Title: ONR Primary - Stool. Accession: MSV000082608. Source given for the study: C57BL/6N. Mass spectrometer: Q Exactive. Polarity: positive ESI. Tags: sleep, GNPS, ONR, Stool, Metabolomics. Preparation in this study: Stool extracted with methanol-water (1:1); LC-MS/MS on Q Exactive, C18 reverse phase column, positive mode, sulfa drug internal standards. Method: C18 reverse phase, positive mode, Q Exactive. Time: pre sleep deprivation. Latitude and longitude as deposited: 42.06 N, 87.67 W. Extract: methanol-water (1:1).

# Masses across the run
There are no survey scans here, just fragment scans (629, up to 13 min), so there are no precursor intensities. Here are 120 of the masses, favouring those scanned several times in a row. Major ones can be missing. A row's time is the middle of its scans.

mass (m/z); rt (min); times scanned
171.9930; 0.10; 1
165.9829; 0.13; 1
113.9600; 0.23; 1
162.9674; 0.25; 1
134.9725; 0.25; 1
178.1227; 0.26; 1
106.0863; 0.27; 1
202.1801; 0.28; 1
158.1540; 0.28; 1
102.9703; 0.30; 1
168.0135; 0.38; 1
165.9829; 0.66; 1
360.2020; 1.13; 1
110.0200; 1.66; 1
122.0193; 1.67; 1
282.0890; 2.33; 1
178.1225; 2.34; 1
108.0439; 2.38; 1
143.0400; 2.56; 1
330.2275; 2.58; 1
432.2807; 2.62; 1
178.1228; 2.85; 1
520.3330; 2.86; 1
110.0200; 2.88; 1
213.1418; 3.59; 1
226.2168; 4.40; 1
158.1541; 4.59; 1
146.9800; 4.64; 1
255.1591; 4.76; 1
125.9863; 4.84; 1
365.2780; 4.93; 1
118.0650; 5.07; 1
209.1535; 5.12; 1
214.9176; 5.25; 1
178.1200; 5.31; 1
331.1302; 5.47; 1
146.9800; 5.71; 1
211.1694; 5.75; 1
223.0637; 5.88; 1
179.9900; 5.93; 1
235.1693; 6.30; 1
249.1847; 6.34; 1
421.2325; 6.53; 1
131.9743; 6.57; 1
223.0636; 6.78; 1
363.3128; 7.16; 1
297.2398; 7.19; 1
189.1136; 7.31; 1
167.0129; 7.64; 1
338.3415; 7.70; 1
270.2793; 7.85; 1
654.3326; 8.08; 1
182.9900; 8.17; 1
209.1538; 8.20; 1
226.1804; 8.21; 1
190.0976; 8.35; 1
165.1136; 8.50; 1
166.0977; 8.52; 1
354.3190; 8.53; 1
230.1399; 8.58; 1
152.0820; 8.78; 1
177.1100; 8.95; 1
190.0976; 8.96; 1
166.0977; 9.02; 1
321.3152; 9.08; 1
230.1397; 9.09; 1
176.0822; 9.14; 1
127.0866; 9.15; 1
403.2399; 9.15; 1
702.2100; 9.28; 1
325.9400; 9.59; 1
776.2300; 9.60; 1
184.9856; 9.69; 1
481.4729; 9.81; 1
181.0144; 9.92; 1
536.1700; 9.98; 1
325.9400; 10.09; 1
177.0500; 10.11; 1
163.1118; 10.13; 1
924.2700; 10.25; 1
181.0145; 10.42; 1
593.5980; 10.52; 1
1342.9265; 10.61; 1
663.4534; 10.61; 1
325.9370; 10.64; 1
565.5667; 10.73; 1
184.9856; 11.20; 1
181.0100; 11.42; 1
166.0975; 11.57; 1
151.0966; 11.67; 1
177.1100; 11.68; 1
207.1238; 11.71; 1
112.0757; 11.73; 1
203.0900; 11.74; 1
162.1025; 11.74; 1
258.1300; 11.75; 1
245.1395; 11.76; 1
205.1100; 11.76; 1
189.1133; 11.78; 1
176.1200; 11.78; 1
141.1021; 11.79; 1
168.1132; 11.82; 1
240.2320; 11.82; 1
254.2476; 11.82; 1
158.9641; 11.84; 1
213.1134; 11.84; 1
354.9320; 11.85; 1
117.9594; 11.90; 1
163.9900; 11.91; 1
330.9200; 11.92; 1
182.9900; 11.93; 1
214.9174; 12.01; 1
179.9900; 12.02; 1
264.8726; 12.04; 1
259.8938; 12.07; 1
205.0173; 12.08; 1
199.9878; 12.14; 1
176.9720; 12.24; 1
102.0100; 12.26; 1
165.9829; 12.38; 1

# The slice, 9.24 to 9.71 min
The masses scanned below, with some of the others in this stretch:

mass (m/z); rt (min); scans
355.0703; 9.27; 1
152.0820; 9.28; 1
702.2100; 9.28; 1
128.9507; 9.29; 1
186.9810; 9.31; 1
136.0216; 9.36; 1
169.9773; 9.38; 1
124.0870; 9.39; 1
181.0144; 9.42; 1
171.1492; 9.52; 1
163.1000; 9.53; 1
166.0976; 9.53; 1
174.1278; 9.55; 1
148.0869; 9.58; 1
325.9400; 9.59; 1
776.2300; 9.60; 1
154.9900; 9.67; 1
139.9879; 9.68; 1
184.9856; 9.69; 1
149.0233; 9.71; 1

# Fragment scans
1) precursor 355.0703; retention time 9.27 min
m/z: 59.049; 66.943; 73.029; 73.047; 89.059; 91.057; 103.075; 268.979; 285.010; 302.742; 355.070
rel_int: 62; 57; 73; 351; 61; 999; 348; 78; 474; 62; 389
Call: Reads as siloxane background ion. Estimated probability 0.95.

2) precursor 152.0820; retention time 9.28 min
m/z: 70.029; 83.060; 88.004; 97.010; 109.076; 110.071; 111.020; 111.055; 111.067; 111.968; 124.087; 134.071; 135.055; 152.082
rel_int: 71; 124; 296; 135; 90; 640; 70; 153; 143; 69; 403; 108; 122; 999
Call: Ion formula probably C7H10N3O+. Estimated probability 0.72.
Assigned peaks: 152.082 C7H10N3O+ (precursor); 135.055 C7H7N2O+; 134.071 C7H8N3+; 124.087 C6H10N3+; 111.055 C5H7N2O+; 110.071 C5H8N3+; 109.076 C6H9N2+; 83.060 C4H7N2+; 70.029 C3H4NO+

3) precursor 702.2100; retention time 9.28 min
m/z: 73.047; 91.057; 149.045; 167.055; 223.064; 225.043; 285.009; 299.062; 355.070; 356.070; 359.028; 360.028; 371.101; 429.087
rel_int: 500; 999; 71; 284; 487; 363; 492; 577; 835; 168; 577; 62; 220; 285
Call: Reads as siloxane background ion. Estimated probability 0.95.

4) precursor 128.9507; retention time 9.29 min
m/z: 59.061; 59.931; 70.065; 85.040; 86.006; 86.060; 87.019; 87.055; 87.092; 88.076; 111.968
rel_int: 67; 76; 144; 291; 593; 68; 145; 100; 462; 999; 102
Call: Reads as inorganic or metal-containing ion. A better scan would help confirm this. Estimated probability 0.78.

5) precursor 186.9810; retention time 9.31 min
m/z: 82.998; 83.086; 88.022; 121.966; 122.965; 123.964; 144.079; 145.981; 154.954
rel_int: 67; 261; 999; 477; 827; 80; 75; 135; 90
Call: Mass differences fit CH2O2 + H2O to 122.965.

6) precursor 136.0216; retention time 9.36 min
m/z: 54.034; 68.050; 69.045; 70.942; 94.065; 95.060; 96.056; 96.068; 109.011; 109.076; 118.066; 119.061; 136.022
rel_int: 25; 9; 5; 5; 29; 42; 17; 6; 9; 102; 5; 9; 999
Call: Unassigned.

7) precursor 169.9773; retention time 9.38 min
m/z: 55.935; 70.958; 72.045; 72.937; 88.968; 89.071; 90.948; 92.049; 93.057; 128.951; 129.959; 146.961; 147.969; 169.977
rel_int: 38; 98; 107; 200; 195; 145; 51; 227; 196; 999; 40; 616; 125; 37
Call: Reads as inorganic or metal-containing ion. Estimated probability 0.80.

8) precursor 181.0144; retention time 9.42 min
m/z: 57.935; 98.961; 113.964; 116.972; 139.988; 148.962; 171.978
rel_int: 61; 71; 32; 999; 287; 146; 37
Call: Reads as inorganic or metal-containing ion. Estimated probability 0.80.

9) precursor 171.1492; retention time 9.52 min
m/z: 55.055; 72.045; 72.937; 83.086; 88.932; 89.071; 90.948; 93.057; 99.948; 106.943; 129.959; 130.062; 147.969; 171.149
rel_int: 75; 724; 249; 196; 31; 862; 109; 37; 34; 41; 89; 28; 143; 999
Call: [M+H]+ of C9H18N2O; best candidate, uncertain: 3-Cyclohexyl-1,1-dimethylurea, CN(C)C(=O)NC1CCCCC1. Estimated probability 0.58.
Structure candidates for C9H18N2O [M+H]+, most likely first: 3-Cyclohexyl-1,1-dimethylurea, CN(C)C(=O)NC1CCCCC1 (0.58); not listed (0.42)
Assigned peaks: 171.149 C9H19N2O+ (precursor); 89.071 C3H9N2O+; 83.086 C6H11+; 72.045 C3H6NO+; 55.055 C4H7+

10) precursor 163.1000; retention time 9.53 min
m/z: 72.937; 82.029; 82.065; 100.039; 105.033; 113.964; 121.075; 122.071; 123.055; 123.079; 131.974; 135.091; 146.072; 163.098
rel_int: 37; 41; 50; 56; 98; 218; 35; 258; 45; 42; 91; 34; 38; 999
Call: Unknown.

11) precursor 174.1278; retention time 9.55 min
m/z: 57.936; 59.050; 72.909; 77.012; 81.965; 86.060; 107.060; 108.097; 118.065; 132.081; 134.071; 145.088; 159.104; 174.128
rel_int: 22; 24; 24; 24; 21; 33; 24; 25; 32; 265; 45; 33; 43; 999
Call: Likely formula C12H15N ([M+H]+, ion C12H16N+). A better scan would help confirm this. Estimated probability 0.88.
Structure candidates for C12H15N [M+H]+, most likely first: 2,2,4-Trimethyl-1,2-dihydroquinoline, CC1=CC(C)(C)Nc2ccccc21 (0.35); not listed (0.65)
Assigned peaks: 174.128 C12H16N+ (precursor); 159.104 C11H13N+•; 145.088 C10H11N+•; 132.081 C9H10N+; 118.065 C8H8N+

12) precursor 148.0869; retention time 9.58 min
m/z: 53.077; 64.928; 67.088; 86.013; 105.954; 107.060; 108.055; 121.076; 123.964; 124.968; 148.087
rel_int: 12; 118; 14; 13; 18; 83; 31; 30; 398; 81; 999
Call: Likely formula C8H9N3 ([M+H]+, ion C8H10N3+).

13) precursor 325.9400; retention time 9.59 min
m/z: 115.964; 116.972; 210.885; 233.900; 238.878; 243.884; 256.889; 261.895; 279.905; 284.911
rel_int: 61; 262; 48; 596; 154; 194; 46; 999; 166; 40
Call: Reads as inorganic or metal-containing ion. Estimated probability 0.80.

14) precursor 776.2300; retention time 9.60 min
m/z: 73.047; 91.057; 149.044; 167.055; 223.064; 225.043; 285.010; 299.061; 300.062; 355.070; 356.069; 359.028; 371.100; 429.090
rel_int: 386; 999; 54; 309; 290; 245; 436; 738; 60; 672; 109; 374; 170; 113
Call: Reads as siloxane background ion. Estimated probability 0.95.

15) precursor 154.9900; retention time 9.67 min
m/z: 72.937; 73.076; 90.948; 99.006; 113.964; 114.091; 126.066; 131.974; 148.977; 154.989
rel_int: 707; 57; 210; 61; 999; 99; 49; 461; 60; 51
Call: Reads as inorganic or metal-containing ion. Estimated probability 0.80.

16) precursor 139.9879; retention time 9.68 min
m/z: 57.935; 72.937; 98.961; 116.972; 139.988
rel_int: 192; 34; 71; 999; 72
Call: Reads as inorganic or metal-containing ion. Estimated probability 0.80.

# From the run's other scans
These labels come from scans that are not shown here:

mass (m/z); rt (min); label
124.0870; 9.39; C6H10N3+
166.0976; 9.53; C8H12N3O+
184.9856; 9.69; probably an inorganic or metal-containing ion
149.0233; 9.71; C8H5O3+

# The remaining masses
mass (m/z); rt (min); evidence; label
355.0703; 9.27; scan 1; probably a siloxane background ion
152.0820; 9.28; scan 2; tentatively C7H10N3O+
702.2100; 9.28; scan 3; probably a siloxane background ion
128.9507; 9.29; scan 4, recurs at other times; probably an inorganic or metal-containing ion (perhaps background, or a peak's tail)
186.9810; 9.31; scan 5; no label
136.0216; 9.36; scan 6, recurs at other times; no label (perhaps background, or a peak's tail)
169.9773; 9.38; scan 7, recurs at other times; probably an inorganic or metal-containing ion (perhaps background, or a peak's tail)
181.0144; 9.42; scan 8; probably an inorganic or metal-containing ion
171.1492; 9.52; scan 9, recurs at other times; tentatively 3-Cyclohexyl-1,1-dimethylurea, C9H18N2O [M+H]+ (perhaps background, or a peak's tail)
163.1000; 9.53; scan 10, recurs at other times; no label (perhaps background, or a peak's tail)
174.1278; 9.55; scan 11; probably C12H15N [M+H]+
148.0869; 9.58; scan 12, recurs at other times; probably C8H9N3 [M+H]+ (perhaps background, or a peak's tail)
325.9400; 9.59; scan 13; probably an inorganic or metal-containing ion
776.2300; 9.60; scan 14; probably a siloxane background ion
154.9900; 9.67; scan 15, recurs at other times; probably an inorganic or metal-containing ion (perhaps background, or a peak's tail)
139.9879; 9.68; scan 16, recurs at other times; probably an inorganic or metal-containing ion (perhaps background, or a peak's tail)